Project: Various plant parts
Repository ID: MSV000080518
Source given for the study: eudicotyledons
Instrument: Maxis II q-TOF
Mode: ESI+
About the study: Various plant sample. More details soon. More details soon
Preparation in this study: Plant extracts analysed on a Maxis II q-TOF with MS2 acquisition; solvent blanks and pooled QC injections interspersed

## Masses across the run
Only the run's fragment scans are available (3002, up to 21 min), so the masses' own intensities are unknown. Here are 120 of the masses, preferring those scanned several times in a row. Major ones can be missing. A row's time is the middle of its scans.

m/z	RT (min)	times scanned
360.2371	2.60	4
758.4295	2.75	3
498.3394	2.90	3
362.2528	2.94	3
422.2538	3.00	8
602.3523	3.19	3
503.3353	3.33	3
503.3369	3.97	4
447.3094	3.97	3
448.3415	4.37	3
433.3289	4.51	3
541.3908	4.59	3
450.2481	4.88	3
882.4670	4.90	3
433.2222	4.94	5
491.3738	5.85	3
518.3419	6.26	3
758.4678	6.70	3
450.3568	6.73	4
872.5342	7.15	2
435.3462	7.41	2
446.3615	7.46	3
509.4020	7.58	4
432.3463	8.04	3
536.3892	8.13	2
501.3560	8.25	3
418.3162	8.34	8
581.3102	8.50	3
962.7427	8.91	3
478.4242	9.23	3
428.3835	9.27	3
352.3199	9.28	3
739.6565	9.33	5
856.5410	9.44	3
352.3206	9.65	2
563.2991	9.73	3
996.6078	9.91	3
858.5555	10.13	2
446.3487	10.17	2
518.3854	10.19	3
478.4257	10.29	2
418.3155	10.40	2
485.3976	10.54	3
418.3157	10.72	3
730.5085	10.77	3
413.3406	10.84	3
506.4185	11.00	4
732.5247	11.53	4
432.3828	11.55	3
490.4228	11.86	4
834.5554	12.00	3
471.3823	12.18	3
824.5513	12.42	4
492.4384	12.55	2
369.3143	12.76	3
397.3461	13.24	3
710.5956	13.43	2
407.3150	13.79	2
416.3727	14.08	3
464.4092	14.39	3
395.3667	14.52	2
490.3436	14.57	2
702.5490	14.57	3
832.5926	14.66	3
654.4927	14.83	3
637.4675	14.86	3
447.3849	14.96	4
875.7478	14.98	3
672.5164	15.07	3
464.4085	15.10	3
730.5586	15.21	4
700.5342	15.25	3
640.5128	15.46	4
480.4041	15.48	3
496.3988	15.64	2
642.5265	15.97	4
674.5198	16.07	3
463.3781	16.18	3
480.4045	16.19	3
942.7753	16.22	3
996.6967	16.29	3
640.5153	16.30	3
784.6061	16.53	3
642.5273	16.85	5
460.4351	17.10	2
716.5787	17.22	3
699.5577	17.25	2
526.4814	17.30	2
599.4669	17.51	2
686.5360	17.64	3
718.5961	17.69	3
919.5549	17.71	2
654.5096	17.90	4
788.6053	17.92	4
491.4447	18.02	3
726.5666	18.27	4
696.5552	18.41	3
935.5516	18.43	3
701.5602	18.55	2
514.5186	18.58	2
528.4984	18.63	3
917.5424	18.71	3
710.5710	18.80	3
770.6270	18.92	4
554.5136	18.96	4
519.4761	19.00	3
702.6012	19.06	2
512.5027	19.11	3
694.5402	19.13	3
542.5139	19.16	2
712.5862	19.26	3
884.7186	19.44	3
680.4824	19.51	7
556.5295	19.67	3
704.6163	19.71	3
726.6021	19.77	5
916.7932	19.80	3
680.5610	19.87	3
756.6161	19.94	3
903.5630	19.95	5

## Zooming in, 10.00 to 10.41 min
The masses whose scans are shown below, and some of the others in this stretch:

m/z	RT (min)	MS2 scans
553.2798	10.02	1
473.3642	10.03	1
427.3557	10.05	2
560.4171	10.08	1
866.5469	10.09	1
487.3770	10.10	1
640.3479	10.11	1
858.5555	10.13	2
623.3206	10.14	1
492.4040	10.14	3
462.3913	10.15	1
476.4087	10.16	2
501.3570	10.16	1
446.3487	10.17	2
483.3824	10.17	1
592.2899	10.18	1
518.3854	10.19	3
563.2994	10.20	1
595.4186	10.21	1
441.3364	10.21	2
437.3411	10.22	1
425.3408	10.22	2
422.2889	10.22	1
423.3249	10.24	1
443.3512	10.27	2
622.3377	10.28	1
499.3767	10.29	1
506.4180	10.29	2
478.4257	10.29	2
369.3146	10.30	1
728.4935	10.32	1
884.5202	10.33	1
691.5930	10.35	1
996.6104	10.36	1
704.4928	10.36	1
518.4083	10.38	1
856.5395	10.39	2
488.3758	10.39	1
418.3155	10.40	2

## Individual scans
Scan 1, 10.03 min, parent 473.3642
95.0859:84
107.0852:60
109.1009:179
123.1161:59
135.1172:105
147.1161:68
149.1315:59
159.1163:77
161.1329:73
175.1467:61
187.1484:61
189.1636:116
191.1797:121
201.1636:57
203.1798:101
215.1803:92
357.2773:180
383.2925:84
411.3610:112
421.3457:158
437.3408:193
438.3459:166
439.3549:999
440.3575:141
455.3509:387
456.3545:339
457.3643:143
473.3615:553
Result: Tentative composition C30H49O4+. This scan alone may not settle the call.
Peak formulas, by exact mass: 473.3615: precursor | 455.3509: C30H47O3+ (H2O lost) | 437.3408: C30H45O2+ (2 H2O lost) | 411.3610: C29H47O+ (CH2O3 lost) | 383.2925: C26H39O2+ (C4H10O2 lost) | 357.2773: C24H37O2+ | 215.1803: C16H23+ | 203.1798: C15H23+ | 201.1636: C15H21+ | 191.1797: C14H23+ | 189.1636: C14H21+ | 187.1484: C14H19+ | 109.1009: C8H13+ | 107.0852: C8H11+ | 95.0859: C7H11+

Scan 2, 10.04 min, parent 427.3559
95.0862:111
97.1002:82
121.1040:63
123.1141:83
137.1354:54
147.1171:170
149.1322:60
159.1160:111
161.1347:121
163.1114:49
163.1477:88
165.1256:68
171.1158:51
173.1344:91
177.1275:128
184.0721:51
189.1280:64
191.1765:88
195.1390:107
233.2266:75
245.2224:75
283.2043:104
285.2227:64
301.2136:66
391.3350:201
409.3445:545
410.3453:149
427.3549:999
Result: Ion C29H47O2+, likely [M+H]+ of C29H46O2; structure open.
Peak formulas, by exact mass: 427.3549: precursor | 409.3445: C29H45O+ (H2O lost) | 391.3350: C29H43+ (2 H2O lost) | 301.2136: C20H29O2+ | 285.2227: C20H29O+ | 283.2043: C20H27O+ | 233.2266: C17H29+ | 195.1390: C12H19O2+ | 189.1280: C13H17O+ | 177.1275: C12H17O+ | 171.1158: C13H15+ | 165.1256: C11H17O+ | 163.1114: C11H15O+ | 97.1002: C7H13+ | 95.0862: C7H11+

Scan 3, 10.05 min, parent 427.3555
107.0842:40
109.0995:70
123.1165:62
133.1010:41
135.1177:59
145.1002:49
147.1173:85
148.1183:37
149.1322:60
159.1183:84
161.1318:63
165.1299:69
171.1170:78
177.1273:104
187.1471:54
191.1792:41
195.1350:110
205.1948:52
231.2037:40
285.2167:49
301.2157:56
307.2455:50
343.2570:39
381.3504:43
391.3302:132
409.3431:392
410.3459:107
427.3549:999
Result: Ion formula C29H47O2+; adduct and structure open.
Ranked candidates for C29H46O2 [M+H]+: CC(=O)C(C)CCC(C)C1CCC2(C)C3CCC4C(C)C(=O)CCC45CC35CCC12C (4%) | 29-Norcycloartane-3,24-dione, CC(C)C(=O)CCC(C)C1CCC2(C)C3CCC4C(C)C(=O)CCC45CC35CCC12C (3%) | (3beta,23E)-3-Hydroxy-27-norcycloart-23-en-25-one, CC(=O)C=CCC(C)C1CCC2(C)C3CCC4C(C)(C)C(O)CCC45CC35CCC12C (3%) | something else (90%)
Peak formulas, by exact mass: 427.3549: precursor | 409.3431: C29H45O+ (H2O lost) | 381.3504: C28H45+ (CH2O2 lost) | 301.2157: C20H29O2+ | 205.1948: C15H25+ | 191.1792: C14H23+ | 187.1471: C14H19+ | 177.1273: C12H17O+ | 171.1170: C13H15+ | 145.1002: C11H13+ | 109.0995: C8H13+ | 107.0842: C8H11+

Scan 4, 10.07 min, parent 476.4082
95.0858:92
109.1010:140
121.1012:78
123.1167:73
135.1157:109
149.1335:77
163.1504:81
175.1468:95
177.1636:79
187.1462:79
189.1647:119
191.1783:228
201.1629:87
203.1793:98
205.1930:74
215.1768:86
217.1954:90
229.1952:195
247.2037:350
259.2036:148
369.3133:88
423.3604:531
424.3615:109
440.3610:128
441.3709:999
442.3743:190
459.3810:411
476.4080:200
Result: Ion formula C30H54NO3+; adduct and structure open.
Peak formulas, by exact mass: 476.4080: precursor | 459.3810: C30H51O3+ (NH3 lost) | 441.3709: C30H49O2+ (H2O + NH3 lost) | 423.3604: C30H47O+ (2 H2O + NH3 lost) | 259.2036: C18H27O+ | 247.2037: C17H27O+ | 229.1952: C17H25+ | 217.1954: C16H25+ | 215.1768: C16H23+ | 205.1930: C15H25+ | 203.1793: C15H23+ | 201.1629: C15H21+ | 191.1783: C14H23+ | 189.1647: C14H21+ | 187.1462: C14H19+ | 177.1636: C13H21+ | 109.1010: C8H13+ | 95.0858: C7H11+

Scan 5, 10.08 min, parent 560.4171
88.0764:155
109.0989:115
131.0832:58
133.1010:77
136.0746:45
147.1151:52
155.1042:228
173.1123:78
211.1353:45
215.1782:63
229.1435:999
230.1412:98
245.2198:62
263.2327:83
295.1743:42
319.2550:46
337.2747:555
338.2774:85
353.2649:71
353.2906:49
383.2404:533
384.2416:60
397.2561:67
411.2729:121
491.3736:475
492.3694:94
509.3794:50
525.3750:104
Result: Losses from the precursor: H2O + NH3 to 525.3750. By mass alone: 88.0764 C4H10NO+. No formula scored well. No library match.

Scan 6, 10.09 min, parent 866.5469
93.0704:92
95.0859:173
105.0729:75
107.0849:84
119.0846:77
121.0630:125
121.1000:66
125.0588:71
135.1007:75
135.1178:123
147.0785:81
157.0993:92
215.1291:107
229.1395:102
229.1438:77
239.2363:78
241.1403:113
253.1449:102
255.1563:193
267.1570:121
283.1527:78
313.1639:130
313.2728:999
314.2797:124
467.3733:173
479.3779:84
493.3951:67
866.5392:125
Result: By mass alone: 135.1007 C6H15O3+, 95.0859 C7H11+, 93.0704 C7H9+. No formula scored well. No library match.

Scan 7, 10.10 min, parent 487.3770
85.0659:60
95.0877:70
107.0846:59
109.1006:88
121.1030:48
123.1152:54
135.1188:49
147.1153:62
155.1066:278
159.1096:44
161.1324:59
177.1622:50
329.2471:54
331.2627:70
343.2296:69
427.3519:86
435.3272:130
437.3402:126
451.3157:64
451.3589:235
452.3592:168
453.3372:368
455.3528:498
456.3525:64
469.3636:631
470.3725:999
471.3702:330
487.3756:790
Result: Tentative composition C31H51O4+.
Peak formulas, by exact mass: 487.3756: precursor | 469.3636: C31H49O3+ (H2O lost) | 455.3528: C30H47O3+ (CH4O lost) | 453.3372: C30H45O3+ | 451.3589: C31H47O2+ (2 H2O lost) | 437.3402: C30H45O2+ | 435.3272: C30H43O2+ | 427.3519: C29H47O2+ (C2H4O2 lost) | 343.2296: C22H31O3+ | 331.2627: C22H35O2+ | 329.2471: C22H33O2+ | 177.1622: C13H21+ | 155.1066: C9H15O2+ | 109.1006: C8H13+ | 107.0846: C8H11+ | 85.0659: C5H9O+

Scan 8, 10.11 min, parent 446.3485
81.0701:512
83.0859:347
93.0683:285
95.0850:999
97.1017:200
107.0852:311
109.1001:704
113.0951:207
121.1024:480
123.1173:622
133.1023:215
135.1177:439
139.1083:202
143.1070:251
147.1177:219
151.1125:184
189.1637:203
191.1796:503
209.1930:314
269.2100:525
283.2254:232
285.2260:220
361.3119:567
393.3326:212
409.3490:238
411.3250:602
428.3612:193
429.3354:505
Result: Ion formula C24H48NO6+; adduct and structure open. This scan alone may not settle the call.
Peak formulas, by exact mass: 283.2254: C17H31O3+ | 269.2100: C16H29O3+ | 191.1796: C14H23+ | 189.1637: C14H21+ | 151.1125: C10H15O+ | 143.1070: C8H15O2+ | 113.0951: C7H13O+ | 109.1001: C8H13+ | 107.0852: C8H11+ | 97.1017: C7H13+ | 95.0850: C7H11+ | 93.0683: C7H9+ | 83.0859: C6H11+ | 81.0701: C6H9+

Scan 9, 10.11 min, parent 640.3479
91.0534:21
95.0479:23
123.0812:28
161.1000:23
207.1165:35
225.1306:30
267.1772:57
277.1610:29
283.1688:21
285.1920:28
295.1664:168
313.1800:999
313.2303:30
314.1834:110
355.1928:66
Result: Tentative composition C36H50NO9+.
Peak formulas, by exact mass: 313.1800: C20H25O3+ | 295.1664: C20H23O2+ | 267.1772: C12H27O6+

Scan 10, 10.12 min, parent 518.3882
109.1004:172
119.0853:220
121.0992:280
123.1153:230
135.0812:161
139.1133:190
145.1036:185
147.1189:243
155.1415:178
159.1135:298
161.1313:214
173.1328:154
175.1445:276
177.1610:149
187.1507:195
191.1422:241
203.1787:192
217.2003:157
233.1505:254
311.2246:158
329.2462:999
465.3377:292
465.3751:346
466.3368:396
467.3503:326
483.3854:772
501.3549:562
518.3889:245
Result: Tentative composition C31H52NO5+. This scan alone may not settle the call.
Peak formulas, by exact mass: 518.3889: precursor | 501.3549: C31H49O5+ (NH3 lost) | 465.3377: C31H45O3+ (2 H2O + NH3 lost) | 329.2462: C22H33O2+ | 233.1505: C15H21O2+ | 203.1787: C15H23+ | 191.1422: C13H19O+ | 173.1328: C13H17+ | 155.1415: C10H19O+ | 139.1133: C9H15O+ | 135.0812: C9H11O+ | 119.0853: C9H11+ | 109.1004: C8H13+

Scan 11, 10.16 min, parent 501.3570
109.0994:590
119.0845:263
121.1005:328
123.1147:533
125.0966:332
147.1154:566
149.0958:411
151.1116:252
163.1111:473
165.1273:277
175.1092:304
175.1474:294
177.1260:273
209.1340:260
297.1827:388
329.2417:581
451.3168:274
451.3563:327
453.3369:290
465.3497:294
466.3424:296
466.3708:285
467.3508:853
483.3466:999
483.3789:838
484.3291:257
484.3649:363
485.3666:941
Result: Tentative composition C31H49O5+.
Peak formulas, by exact mass: 483.3466: C31H47O4+ (H2O lost) | 453.3369: C30H45O3+ (CH4O2 lost) | 451.3168: C30H43O3+ | 297.1827: C20H25O2+ | 209.1340: C16H17+ | 177.1260: C12H17O+ | 165.1273: C11H17O+ | 163.1111: C11H15O+ | 151.1116: C10H15O+ | 149.0958: C10H13O+ | 125.0966: C8H13O+ | 119.0845: C9H11+ | 109.0994: C8H13+

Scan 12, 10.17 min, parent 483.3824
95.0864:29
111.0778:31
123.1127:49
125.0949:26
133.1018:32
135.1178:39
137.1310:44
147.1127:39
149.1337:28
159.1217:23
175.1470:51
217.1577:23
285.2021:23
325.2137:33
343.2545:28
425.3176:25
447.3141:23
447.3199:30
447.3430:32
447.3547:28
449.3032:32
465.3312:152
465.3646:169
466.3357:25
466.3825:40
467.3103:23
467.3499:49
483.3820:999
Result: Ion C30H52NaO3+, likely [M+Na]+ of C30H52O3; structure open. This ion alone may not settle the call.
Peak formulas, by exact mass: 483.3820: precursor | 467.3499: C29H48NaO3+ (CH4 lost) | 465.3646: C30H50NaO2+ (H2O lost) | 325.2137: C20H30NaO2+ | 111.0778: C5H12NaO+ | 95.0864: C7H11+

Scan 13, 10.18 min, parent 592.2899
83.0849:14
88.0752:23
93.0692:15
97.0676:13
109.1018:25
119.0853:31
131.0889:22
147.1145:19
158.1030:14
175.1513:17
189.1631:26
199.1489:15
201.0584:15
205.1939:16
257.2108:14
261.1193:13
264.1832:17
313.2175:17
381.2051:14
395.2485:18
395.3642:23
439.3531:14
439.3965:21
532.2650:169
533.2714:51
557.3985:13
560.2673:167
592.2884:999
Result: Tentative composition C34H42NO8+. This ion alone may not settle the call.
Peak formulas, by exact mass: 592.2884: precursor | 560.2673: C33H38NO7+ (CH4O lost) | 532.2650: C32H38NO6+ (C2H4O2 lost) | 381.2051: C24H29O4+ | 313.2175: C21H29O2+ | 257.2108: C15H29O3+ | 205.1939: C15H25+ | 201.0584: C5H13O8+ | 199.1489: C15H19+ | 189.1631: C14H21+ | 119.0853: C9H11+ | 109.1018: C8H13+ | 93.0692: C7H9+ | 88.0752: C4H10NO+ | 83.0849: C6H11+

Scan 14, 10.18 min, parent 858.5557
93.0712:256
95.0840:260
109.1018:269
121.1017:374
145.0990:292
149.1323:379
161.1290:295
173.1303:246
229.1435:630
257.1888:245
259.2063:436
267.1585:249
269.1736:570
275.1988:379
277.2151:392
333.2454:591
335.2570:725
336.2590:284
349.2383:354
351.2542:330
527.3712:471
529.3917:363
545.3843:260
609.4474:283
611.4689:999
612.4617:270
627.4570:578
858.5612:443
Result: By mass alone: 109.1018 C8H13+, 93.0712 C7H9+. No formula scored well. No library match.

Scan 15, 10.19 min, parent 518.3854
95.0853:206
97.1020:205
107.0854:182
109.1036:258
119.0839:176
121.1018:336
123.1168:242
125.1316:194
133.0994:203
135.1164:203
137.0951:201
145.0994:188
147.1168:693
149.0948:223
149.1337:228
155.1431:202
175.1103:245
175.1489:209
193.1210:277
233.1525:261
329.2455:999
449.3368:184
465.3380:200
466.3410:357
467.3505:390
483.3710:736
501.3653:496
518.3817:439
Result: Ion formula C31H52NO5+; adduct and structure open. This scan alone may not settle the call.
Peak formulas, by exact mass: 518.3817: precursor | 465.3380: C31H45O3+ (2 H2O + NH3 lost) | 329.2455: C22H33O2+ | 233.1525: C15H21O2+ | 193.1210: C12H17O2+ | 175.1103: C12H15O+ | 155.1431: C10H19O+ | 149.0948: C10H13O+ | 145.0994: C11H13+ | 137.0951: C9H13O+ | 125.1316: C9H17+ | 119.0839: C9H11+ | 107.0854: C8H11+ | 97.1020: C7H13+ | 95.0853: C7H11+

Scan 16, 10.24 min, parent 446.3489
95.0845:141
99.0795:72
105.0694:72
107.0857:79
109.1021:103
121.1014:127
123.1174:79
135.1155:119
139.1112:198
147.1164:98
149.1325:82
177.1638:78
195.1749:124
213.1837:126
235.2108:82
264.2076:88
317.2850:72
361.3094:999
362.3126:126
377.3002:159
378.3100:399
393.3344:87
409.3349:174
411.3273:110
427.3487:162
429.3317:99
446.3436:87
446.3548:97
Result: Tentative composition C24H48NO6+. This scan alone may not settle the call.

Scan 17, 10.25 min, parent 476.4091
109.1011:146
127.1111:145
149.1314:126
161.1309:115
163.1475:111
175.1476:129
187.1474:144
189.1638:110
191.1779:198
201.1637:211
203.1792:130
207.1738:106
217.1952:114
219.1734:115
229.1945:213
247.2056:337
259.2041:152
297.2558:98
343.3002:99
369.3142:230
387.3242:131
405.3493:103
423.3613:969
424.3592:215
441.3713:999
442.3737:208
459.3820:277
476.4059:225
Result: Ion formula C30H54NO3+; adduct and structure open.
Peak formulas, by exact mass: 476.4059: precursor | 459.3820: C30H51O3+ (NH3 lost) | 441.3713: C30H49O2+ (H2O + NH3 lost) | 424.3592: C29H46NO+ | 423.3613: C30H47O+ (2 H2O + NH3 lost) | 405.3493: C30H45+ | 387.3242: C26H43O2+ (C4H11NO lost) | 343.3002: C24H39O+ | 259.2041: C18H27O+ | 247.2056: C17H27O+ | 229.1945: C17H25+ | 219.1734: C15H23O+ | 217.1952: C16H25+ | 207.1738: C14H23O+ | 203.1792: C15H23+ | 201.1637: C15H21+ | 191.1779: C14H23+ | 189.1638: C14H21+ | 187.1474: C14H19+ | 127.1111: C8H15O+ | 109.1011: C8H13+

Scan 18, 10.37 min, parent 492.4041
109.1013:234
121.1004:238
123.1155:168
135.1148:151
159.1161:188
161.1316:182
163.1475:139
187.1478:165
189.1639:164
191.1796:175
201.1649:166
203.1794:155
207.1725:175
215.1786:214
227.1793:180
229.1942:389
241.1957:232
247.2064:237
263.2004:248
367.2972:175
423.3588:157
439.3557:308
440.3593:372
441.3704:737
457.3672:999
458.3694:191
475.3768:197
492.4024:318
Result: Ion C30H54NO4+, likely [M+NH4]+ of C30H50O4; structure open.
Peak formulas, by exact mass: 492.4024: precursor | 475.3768: C30H51O4+ (NH3 lost) | 457.3672: C30H49O3+ (H2O + NH3 lost) | 439.3557: C30H47O2+ (2 H2O + NH3 lost) | 263.2004: C17H27O2+ | 247.2064: C17H27O+ | 241.1957: C18H25+ | 229.1942: C17H25+ | 227.1793: C17H23+ | 215.1786: C16H23+ | 207.1725: C14H23O+ | 203.1794: C15H23+ | 201.1649: C15H21+ | 191.1796: C14H23+ | 189.1639: C14H21+ | 187.1478: C14H19+ | 109.1013: C8H13+

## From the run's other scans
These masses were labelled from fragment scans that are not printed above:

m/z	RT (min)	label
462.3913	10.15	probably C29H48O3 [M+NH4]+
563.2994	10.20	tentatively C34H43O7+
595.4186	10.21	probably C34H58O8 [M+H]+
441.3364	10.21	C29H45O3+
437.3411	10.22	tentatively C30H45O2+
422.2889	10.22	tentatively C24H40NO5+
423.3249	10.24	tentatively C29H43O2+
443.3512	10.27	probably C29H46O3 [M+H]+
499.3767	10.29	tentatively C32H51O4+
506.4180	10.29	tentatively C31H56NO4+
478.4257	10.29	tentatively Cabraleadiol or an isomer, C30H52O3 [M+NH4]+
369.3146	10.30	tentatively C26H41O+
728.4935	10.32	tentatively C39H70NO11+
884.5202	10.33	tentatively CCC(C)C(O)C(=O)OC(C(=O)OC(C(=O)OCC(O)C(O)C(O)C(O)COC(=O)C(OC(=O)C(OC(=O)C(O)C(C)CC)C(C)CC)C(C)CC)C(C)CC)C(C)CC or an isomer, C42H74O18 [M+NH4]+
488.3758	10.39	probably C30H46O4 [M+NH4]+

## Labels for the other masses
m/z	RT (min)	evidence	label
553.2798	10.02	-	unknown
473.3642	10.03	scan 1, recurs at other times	tentatively C30H49O4+ (perhaps background, or a peak's tail)
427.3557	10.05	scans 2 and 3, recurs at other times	probably C29H46O2 [M+H]+ (perhaps background, or a peak's tail)
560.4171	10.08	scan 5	unknown
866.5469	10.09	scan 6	unknown
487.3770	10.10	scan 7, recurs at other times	tentatively C31H51O4+ (perhaps background, or a peak's tail)
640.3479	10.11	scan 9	tentatively C36H50NO9+
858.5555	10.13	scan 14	unknown
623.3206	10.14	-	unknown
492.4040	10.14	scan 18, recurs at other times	probably C30H50O4 [M+NH4]+ (perhaps background, or a peak's tail)
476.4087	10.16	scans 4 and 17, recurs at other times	C30H54NO3+ (perhaps background, or a peak's tail)
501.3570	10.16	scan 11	tentatively C31H49O5+
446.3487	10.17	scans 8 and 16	probably C24H48NO6+
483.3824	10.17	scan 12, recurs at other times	probably C30H52O3 [M+Na]+ (perhaps background, or a peak's tail)
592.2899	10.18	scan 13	tentatively C34H42NO8+
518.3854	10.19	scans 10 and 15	tentatively C31H52NO5+
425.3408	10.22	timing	probably [M+H-H2O]+ of the molecule that gives 443.3512 (C29H46O3)
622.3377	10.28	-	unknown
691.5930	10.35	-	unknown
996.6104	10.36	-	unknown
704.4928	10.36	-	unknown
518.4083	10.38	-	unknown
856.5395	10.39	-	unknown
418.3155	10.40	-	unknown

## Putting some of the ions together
- At 10.27 min, 2 masses probably come from one molecule, C29H46O3: 443.3512 [M+H]+ and 425.3408 [M+H-H2O]+.